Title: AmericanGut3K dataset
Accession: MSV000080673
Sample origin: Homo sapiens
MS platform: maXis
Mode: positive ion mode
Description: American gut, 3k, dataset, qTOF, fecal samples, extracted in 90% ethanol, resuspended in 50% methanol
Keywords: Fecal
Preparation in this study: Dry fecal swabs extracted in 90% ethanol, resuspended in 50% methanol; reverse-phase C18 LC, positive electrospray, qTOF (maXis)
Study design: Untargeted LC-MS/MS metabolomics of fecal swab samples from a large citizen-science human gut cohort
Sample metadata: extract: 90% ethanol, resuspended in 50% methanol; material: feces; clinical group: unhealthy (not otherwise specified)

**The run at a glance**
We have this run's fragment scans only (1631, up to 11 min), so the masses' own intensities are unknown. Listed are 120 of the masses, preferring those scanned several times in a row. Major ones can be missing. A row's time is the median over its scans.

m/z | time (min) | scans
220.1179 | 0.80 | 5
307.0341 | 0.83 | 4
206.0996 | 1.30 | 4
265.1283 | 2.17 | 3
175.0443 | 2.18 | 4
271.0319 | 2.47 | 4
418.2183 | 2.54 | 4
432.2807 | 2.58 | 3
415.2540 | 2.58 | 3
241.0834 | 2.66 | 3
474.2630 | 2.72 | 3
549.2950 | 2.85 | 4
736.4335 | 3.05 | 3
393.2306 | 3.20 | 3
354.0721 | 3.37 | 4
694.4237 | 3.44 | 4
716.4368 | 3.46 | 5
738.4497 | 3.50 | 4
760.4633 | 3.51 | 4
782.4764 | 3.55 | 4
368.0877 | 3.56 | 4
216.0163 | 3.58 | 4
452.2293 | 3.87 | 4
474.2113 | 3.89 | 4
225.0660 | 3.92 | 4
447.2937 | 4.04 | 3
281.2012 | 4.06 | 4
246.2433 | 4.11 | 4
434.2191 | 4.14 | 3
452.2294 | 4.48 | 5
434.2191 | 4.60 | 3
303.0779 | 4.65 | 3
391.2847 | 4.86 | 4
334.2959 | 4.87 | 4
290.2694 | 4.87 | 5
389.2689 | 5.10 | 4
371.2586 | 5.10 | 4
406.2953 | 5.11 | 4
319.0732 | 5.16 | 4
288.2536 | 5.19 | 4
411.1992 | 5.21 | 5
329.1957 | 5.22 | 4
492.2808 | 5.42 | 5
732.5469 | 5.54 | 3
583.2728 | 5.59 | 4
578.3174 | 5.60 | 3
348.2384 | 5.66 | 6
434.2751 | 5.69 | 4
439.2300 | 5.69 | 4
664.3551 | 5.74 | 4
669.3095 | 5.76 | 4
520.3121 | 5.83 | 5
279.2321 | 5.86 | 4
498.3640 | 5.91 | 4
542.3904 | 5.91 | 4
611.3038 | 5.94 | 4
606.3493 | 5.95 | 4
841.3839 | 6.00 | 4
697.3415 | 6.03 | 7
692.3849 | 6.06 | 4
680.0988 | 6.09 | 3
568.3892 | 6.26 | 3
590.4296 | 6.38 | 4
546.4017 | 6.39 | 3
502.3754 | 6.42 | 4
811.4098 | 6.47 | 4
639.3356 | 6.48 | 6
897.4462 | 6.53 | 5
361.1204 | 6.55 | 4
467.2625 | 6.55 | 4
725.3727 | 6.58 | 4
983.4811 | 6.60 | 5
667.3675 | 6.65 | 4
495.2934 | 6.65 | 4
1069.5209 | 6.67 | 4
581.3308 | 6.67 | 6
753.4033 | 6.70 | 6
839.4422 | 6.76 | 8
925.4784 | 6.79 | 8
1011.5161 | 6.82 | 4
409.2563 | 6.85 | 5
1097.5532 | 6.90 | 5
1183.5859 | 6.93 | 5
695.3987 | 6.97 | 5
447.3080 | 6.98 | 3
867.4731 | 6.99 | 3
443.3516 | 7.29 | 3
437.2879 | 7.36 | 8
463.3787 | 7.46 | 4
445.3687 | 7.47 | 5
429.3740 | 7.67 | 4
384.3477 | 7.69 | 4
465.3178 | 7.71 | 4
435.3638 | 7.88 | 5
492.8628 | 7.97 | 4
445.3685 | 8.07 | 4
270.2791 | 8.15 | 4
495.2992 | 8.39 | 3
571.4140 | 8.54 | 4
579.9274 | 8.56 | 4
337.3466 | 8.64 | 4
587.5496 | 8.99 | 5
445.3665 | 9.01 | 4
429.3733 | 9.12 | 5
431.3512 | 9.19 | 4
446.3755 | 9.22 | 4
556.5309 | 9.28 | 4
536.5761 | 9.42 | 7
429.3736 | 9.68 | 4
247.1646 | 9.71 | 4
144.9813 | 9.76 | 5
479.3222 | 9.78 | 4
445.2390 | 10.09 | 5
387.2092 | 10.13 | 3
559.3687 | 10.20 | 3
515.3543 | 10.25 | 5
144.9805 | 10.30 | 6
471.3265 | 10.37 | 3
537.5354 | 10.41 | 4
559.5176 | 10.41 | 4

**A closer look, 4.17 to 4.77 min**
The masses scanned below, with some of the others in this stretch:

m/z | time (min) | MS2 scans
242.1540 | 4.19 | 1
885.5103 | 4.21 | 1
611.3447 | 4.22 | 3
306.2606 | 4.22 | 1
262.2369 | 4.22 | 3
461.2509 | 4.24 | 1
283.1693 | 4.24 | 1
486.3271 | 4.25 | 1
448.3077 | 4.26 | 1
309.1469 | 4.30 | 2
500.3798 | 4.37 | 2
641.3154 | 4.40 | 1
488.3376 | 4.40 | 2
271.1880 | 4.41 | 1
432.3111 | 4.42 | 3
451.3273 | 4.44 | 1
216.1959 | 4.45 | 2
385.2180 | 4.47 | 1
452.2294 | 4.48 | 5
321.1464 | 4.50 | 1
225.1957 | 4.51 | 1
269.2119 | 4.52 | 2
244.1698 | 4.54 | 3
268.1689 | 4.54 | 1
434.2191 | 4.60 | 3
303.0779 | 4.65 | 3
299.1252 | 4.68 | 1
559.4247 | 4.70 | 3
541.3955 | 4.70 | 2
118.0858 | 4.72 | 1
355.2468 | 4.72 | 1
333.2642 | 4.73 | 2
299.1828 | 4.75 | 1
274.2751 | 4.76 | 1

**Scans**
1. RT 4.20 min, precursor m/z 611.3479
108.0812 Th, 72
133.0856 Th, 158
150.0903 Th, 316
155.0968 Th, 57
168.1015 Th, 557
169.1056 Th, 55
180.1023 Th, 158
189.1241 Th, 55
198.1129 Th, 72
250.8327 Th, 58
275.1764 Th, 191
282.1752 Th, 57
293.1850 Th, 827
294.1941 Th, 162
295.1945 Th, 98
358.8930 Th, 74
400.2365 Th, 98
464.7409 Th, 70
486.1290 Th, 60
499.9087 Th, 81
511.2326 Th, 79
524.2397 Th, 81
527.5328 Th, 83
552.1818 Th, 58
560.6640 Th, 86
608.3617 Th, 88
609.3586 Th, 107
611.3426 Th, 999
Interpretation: Fragments with one fitting formula: 108.0812 C7H10N+.

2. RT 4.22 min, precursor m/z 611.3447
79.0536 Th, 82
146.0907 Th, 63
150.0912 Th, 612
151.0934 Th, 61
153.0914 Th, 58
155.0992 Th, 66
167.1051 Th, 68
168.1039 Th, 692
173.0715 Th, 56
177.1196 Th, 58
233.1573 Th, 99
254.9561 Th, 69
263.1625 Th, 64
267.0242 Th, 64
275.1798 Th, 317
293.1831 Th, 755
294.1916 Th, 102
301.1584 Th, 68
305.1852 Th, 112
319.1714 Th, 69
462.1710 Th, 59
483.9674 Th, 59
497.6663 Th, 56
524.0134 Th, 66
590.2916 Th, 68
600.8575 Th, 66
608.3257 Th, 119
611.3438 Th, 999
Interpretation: Likely formula C33H46N4O7 ([M+H]+, ion C33H47N4O7+). This scan alone may not settle the call.
Peaks: 79.0536 = C6H7+; 150.0912 = C9H12NO+; 153.0914 = C9H13O2+; 173.0715 = C10H9N2O+; 267.0242 = C10H7N2O7+; 275.1798 = C21H23+; 294.1916 = C13H28NO6+; 301.1584 = C22H21O+; 305.1852 = C17H25N2O3+; 611.3438 = C33H47N4O7+ (precursor)

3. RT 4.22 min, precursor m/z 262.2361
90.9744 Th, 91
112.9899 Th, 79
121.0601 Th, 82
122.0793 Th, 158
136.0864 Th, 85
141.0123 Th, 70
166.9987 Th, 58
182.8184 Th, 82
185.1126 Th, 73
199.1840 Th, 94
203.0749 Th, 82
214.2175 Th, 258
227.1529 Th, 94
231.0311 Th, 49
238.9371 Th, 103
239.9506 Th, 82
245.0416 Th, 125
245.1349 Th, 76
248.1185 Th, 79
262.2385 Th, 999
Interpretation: Tentative composition C14H32NO3+. This scan alone may not settle the call.

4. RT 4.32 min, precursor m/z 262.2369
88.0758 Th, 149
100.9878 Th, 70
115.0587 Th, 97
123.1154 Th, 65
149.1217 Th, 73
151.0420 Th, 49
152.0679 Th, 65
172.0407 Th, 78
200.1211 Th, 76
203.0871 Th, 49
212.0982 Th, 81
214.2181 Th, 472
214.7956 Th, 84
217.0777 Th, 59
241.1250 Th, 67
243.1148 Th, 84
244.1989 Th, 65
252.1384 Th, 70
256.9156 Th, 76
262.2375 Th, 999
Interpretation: Tentative composition C14H32NO3+. This scan alone may not settle the call.

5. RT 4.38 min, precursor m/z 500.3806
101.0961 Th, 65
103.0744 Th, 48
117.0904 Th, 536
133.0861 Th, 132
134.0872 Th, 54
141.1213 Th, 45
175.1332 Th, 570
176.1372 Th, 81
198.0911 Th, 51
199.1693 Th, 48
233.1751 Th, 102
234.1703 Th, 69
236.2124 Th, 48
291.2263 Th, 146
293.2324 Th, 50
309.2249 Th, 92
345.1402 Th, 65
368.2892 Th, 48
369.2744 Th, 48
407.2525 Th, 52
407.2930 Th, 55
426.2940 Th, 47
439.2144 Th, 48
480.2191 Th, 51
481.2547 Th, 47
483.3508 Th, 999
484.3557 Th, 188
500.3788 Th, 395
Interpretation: Likely PPG (8), CC(O)COC(C)COC(C)COC(C)COC(C)COC(C)COC(C)COC(C)CO or a close isomer (C24H50O9, [M+NH4]+). This scan alone may not settle the call.
Possible structures for C24H50O9 [M+NH4]+ (probability): PPG (8), CC(O)COC(C)COC(C)COC(C)COC(C)COC(C)COC(C)COC(C)CO, p=41%; CC(O)COC(C)COC(C)COC(C)COCC(C)OCC(C)OCC(C)OCC(C)O, p=7%; OCCCOCCCOCCCOCCCOCCCOCCCOCCCOCCCO, p=3%; none of these, p=49%
Peaks: 101.0961 = C6H13O+; 103.0744 = C5H11O2+; 117.0904 = C6H13O2+; 133.0861 = C6H13O3+; 175.1332 = C9H19O3+; 199.1693 = C12H23O2+; 233.1751 = C12H25O4+; 234.1703 = C11H24NO4+; 293.2324 = C15H33O5+; 309.2249 = C15H33O6+; 483.3508 = C24H51O9+ (loss of NH3); 500.3788 = C24H54NO9+ (precursor)

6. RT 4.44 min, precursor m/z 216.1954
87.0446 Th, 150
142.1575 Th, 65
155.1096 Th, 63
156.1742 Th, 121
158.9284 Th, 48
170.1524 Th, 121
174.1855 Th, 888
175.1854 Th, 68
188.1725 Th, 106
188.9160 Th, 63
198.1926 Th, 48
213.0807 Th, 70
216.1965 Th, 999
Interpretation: Likely formula C12H25NO2 ([M+H]+, ion C12H26NO2+). This scan alone may not settle the call.
Possible structures for C12H25NO2 [M+H]+ (probability): CC(=O)NCCCCCCCCCCO (in silico), p=13%; CCCCCCCCN(CCO)C(C)=O (in silico), p=5%; none of these, p=82%
Peaks: 87.0446 = C4H7O2+; 156.1742 = C10H22N+ (loss of C2H4O2); 174.1855 = C10H24NO+ (loss of C2H2O); 216.1965 = C12H26NO2+ (precursor)

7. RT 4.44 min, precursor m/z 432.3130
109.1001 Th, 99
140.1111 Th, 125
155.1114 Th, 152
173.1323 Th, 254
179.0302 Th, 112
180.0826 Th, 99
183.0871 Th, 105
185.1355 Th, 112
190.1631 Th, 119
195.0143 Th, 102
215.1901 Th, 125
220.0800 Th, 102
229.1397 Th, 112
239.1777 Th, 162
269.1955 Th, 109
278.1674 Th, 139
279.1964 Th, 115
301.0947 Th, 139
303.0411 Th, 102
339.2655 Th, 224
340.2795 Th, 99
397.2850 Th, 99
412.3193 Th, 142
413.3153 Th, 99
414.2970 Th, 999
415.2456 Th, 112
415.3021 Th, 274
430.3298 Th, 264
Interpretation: Composition C26H42NO4+; not identified further. This scan alone may not settle the call.

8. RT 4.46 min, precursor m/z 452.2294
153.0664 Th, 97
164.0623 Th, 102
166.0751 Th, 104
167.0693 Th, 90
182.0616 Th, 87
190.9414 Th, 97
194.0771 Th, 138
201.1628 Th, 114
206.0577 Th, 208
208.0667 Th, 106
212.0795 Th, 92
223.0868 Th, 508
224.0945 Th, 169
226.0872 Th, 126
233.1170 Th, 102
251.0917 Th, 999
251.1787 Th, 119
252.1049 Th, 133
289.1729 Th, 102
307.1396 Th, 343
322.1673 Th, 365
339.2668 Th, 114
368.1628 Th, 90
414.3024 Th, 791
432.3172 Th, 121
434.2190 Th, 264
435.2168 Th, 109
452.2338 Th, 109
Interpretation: Likely formula C24H29N5O4 ([M+H]+, ion C24H30N5O4+).
Possible structures for C24H29N5O4 [M+H]+ (probability): CCCCC(=O)N(Cc1ccc(-c2ccccc2-c2nn[nH]n2)c(O)c1)C(C(=O)O)C(C)C (in silico), p=11%; CCCCC(=O)N(Cc1ccc(-c2ccccc2-c2nn[nH]n2)cc1O)C(C(=O)O)C(C)C (in silico), p=6%; CCCCC(=O)N(Cc1ccc(-c2ccccc2-n2nn[nH]c2=O)cc1)C(C(=O)O)C(C)C, p=3%; none of these, p=80%
Peaks: 153.0664 = C7H9N2O2+; 164.0623 = C13H8+•; 167.0693 = C9H11O3+; 201.1628 = C15H21+; 223.0868 = C14H11N2O+; 224.0945 = C14H12N2O+•; 226.0872 = C14H12NO2+; 233.1170 = C14H17O3+; 251.0917 = C14H11N4O+; 251.1787 = C19H23+; 307.1396 = C14H19N4O4+; 434.2190 = C24H28N5O3+ (loss of H2O)

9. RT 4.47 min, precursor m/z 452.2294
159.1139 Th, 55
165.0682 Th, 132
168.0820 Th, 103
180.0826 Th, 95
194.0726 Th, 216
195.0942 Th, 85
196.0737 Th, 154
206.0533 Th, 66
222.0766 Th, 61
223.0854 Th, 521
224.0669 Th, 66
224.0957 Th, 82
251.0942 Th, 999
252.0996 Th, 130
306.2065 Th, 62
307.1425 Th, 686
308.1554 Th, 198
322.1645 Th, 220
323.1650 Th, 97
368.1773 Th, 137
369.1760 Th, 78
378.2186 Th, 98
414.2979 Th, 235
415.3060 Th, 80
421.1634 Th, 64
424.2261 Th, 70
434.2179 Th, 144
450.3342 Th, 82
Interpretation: Likely formula C24H29N5O4 ([M+H]+, ion C24H30N5O4+).
Possible structures for C24H29N5O4 [M+H]+ (probability): CCCCC(=O)N(Cc1ccc(-c2ccccc2-c2nn[nH]n2)cc1O)C(C(=O)O)C(C)C (in silico), p=10%; CCCCC(=O)N(Cc1ccc(-c2ccccc2-c2nn[nH]n2)c(O)c1)C(C(=O)O)C(C)C (in silico), p=9%; CCCCC(=O)N(Cc1ccc(-c2ccccc2-n2nn[nH]c2=O)cc1)C(C(=O)O)C(C)C, p=5%; none of these, p=76%
Peaks: 194.0726 = C14H10O+•; 223.0854 = C14H11N2O+; 224.0669 = C9H10N3O4+; 251.0942 = C16H13NO2+•; 307.1425 = C19H19N2O2+; 322.1645 = C18H20N5O+; 378.2186 = C23H28N3O2+ (loss of CH2N2O2); 434.2179 = C24H28N5O3+ (loss of H2O)

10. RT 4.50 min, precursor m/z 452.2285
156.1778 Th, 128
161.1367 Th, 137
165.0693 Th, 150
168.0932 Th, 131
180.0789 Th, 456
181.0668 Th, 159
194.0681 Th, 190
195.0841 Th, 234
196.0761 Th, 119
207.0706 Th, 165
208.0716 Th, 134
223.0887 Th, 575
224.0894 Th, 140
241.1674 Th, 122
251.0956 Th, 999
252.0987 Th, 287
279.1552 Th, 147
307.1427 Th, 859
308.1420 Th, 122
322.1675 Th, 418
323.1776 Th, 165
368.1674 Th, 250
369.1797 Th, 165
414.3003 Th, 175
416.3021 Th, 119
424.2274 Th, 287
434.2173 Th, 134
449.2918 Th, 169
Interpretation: Tentative composition C24H30N5O4+. This scan alone may not settle the call.

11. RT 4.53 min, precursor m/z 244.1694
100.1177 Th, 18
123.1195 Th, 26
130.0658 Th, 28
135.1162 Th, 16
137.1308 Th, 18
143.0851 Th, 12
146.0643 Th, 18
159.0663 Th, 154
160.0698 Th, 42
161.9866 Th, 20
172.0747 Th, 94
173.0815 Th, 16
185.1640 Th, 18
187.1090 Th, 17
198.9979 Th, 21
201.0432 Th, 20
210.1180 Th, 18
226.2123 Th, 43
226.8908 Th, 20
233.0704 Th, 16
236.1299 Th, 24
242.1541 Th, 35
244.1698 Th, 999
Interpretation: Likely formula C16H21NO ([M+H]+, ion C16H22NO+).

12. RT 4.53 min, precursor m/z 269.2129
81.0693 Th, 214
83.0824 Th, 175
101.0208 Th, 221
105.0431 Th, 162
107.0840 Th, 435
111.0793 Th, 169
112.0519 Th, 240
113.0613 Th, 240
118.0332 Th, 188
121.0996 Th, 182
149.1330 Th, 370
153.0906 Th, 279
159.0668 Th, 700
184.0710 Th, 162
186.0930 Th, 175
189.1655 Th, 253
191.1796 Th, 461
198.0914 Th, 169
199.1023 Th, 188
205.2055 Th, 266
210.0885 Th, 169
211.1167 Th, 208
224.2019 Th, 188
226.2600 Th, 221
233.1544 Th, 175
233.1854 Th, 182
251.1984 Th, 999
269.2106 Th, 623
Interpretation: Composition C16H29O3+; not identified further. This scan alone may not settle the call.

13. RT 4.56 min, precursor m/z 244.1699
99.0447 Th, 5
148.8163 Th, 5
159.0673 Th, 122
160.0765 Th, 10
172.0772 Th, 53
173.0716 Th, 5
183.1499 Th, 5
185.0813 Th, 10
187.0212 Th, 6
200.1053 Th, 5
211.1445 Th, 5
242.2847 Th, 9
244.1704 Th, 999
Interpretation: Likely formula C16H21NO ([M+H]+, ion C16H22NO+). This scan alone may not settle the call.
Possible structures for C16H21NO [M+H]+ (probability): HHQ, CCCCCCCc1cc(=O)c2ccccc2[nH]1, p=25%; 2-(5-methylhexyl)-1H-quinolin-4-one, CC(C)CCCCc1cc(=O)c2ccccc2[nH]1, p=18%; none of these, p=57%
Peaks: 159.0673 = C10H9NO+•; 200.1053 = C13H14NO+ (loss of C3H8); 244.1704 = C16H22NO+ (precursor)

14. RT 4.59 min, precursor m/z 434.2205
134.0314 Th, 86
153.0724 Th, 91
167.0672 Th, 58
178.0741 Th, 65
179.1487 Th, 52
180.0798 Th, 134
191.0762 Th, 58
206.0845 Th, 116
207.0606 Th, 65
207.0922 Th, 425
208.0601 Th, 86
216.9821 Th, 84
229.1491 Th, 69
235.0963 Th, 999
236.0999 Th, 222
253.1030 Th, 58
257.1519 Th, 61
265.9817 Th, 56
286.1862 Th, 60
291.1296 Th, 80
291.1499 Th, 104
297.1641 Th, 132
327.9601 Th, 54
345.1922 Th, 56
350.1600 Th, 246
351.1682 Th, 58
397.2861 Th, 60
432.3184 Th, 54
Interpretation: [M+H-H2O]+ of C24H29N5O4; a weak lead is Valeryl-4-hydroxyvalsartan, CC(O)CCC(=O)N(Cc1ccc(-c2ccccc2-c2nn[nH]n2)cc1)C(C(=O)O)C(C)C or something close to it.
Possible structures for C24H29N5O4 [M+H-H2O]+ (probability): Valeryl-4-hydroxyvalsartan, CC(O)CCC(=O)N(Cc1ccc(-c2ccccc2-c2nn[nH]n2)cc1)C(C(=O)O)C(C)C, p=43%; none of these, p=57%
Peaks: 179.1487 = C6H19N4O2+; 180.0798 = C13H10N+; 206.0845 = C14H10N2+•; 207.0922 = C14H11N2+; 208.0601 = C11H6N5+; 235.0963 = C14H11N4+; 291.1499 = C19H19N2O+; 345.1922 = C18H25N4O3+ (loss of C6H3N); 350.1600 = C19H20N5O2+ (loss of C5H8O)

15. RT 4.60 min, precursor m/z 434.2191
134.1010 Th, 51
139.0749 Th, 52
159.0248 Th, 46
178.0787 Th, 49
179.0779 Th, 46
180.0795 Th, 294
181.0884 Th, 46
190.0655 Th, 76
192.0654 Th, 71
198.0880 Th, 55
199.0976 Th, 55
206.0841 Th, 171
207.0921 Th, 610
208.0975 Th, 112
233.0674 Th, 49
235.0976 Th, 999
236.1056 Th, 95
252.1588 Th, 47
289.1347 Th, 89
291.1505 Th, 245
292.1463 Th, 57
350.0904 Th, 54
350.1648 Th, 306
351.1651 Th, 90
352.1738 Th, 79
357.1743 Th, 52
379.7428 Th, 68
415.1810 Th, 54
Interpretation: Tentative composition C24H28N5O3+.
Peaks: 139.0749 = C8H11O2+; 180.0795 = C13H10N+; 190.0655 = C14H8N+; 192.0654 = C10H10NO3+; 198.0880 = C8H12N3O3+; 199.0976 = C11H11N4+; 206.0841 = C14H10N2+•; 207.0921 = C14H11N2+; 233.0674 = C10H9N4O3+; 235.0976 = C14H11N4+; 236.1056 = C16H14NO+; 252.1588 = C14H22NO3+; 289.1347 = C19H17N2O+; 291.1505 = C19H19N2O+; 352.1738 = C19H22N5O2+ (loss of C5H6O)

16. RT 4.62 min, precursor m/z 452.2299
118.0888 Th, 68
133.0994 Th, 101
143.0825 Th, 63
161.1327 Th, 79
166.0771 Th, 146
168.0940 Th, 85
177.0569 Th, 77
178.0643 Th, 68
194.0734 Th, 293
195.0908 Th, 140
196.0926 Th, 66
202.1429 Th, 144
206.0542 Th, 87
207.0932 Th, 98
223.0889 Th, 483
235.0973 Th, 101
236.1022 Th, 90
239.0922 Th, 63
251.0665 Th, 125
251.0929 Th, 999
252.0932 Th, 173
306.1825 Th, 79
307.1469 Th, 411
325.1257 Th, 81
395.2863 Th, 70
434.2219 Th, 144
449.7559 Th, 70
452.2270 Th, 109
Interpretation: Tentative composition C24H30N5O4+.
Possible structures for C24H29N5O4 [M+H]+ (probability): CCCCC(=O)N(Cc1ccc(-c2ccccc2-c2nn[nH]n2)c(O)c1)C(C(=O)O)C(C)C (in silico), p=8%; CCCCC(=O)N(Cc1ccc(-c2ccccc2-c2nn[nH]n2)cc1O)C(C(=O)O)C(C)C (in silico), p=4%; Valeryl-4-hydroxyvalsartan, CC(O)CCC(=O)N(Cc1ccc(-c2ccccc2-c2nn[nH]n2)cc1)C(C(=O)O)C(C)C, p=4%; CCCCC(=O)N(Cc1ccc(-c2ccccc2-n2nn[nH]c2=O)cc1)C(C(=O)O)C(C)C, p=3%; none of these, p=81%
Peaks: 161.1327 = C12H17+; 166.0771 = C13H10+•; 178.0643 = C13H8N+; 194.0734 = C14H10O+•; 195.0908 = C13H11N2+; 202.1429 = C10H20NO3+; 236.1022 = C11H14N3O3+; 239.0922 = C13H11N4O+; 251.0929 = C14H11N4O+; 452.2270 = C24H30N5O4+ (precursor)

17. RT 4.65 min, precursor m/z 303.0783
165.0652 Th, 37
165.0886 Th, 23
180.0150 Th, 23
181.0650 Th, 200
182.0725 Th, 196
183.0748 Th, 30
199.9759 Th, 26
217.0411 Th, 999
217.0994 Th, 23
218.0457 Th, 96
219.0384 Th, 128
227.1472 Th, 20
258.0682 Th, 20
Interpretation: Tentative composition C17H16ClO3+.
Peaks: 181.0650 = C13H9O+; 182.0725 = C13H10O+•; 217.0411 = C13H10ClO+ (loss of C4H6O2)

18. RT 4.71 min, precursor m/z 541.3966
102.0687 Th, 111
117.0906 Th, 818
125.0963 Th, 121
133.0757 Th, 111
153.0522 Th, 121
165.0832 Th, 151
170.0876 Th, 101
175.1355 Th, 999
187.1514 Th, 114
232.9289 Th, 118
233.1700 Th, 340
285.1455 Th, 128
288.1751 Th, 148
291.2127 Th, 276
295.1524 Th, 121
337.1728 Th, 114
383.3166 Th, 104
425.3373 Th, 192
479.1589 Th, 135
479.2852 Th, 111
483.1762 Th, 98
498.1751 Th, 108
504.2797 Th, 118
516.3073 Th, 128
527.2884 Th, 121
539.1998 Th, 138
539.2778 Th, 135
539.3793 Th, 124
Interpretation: Composition C27H57O10+; not identified further. This scan alone may not settle the call. Much of the strong signal is not assigned to this ion.

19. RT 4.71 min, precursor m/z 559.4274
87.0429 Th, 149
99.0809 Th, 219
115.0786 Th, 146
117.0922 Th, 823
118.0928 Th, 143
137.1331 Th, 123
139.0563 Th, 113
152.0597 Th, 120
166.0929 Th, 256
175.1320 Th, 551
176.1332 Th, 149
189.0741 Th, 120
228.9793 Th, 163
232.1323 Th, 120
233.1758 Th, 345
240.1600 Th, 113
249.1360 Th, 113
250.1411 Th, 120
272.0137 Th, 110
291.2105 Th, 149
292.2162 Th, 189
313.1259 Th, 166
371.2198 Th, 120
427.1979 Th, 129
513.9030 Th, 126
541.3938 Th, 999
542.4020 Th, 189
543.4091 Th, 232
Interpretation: Neutral losses: NH3 to 542.4020. Fragments with one fitting formula: 137.1331 C10H17+, 99.0809 C6H11O+, 87.0429 C4H7O2+.

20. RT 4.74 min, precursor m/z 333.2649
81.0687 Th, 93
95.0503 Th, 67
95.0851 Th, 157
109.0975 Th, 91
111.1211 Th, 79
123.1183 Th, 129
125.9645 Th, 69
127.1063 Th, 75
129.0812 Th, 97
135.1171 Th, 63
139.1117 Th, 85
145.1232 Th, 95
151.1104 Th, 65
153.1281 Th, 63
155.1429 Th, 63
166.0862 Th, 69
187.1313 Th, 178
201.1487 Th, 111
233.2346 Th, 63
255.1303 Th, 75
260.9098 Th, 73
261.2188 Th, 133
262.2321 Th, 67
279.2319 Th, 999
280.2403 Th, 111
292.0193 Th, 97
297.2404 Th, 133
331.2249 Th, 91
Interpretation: Likely formula C18H36O5 ([M+H]+, ion C18H37O5+). This scan alone may not settle the call.
Possible structures for C18H36O5 [M+H]+ (probability): Isophloionolic acid, O=C(O)CCCCCCCC(O)C(O)CCCCCCCCO, p=8%; 10,11,12-trihydroxyoctadecanoic acid, CCCCCCC(O)C(O)C(O)CCCCCCCCC(=O)O, p=7%; O=C(O)CCCCCCCCC(O)C(O)CCCCCCCO (in silico), p=3%; 9,10,12-trihydroxyoctadecanoic acid, CCCCCCC(O)CC(O)C(O)CCCCCCCC(=O)O, p=3%; none of these, p=79%
Peaks: 81.0687 = C6H9+; 95.0851 = C7H11+; 135.1171 = C10H15+; 139.1117 = C9H15O+; 151.1104 = C10H15O+; 155.1429 = C10H19O+; 187.1313 = C10H19O3+; 201.1487 = C11H21O3+; 279.2319 = C18H31O2+ (loss of 3 H2O); 297.2404 = C18H33O3+ (loss of 2 H2O)

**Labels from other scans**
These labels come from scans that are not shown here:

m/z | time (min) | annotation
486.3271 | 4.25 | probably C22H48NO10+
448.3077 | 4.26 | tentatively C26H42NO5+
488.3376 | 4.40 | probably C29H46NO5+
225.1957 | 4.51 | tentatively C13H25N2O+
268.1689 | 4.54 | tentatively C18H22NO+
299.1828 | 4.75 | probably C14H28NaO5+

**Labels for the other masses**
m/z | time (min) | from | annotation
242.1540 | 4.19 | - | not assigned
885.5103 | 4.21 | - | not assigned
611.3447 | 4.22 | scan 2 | probably C33H46N4O7 [M+H]+
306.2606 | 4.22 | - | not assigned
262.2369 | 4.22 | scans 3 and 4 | tentatively C14H32NO3+
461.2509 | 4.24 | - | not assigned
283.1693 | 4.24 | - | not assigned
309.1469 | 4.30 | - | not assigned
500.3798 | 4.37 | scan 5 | likely PPG (8) or an isomer, C24H50O9 [M+NH4]+, usually a lab contaminant
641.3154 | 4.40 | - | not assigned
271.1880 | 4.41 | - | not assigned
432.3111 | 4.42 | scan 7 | probably C26H42NO4+
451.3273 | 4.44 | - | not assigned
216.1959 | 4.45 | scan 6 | probably C12H25NO2 [M+H]+
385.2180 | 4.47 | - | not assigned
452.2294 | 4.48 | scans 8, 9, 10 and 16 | probably C24H29N5O4 [M+H]+
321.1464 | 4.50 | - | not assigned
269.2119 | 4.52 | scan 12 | probably C16H29O3+
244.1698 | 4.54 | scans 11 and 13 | probably C16H21NO [M+H]+
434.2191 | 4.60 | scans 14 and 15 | tentatively Valeryl-4-hydroxyvalsartan or an isomer, C24H29N5O4 [M+H-H2O]+
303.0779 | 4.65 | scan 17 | tentatively C17H16ClO3+
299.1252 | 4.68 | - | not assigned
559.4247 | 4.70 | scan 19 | not assigned
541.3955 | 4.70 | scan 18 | probably C27H57O10+ (the spectrum may be mixed)
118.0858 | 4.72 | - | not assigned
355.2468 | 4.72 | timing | probably [M+Na]+ of the molecule that gives 333.2642 (C18H36O5)
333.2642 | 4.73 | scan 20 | probably C18H36O5 [M+H]+
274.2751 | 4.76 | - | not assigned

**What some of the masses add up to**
- At 4.73 min, 2 masses probably come from one molecule, C18H36O5: 333.2642 [M+H]+ and 355.2468 [M+Na]+.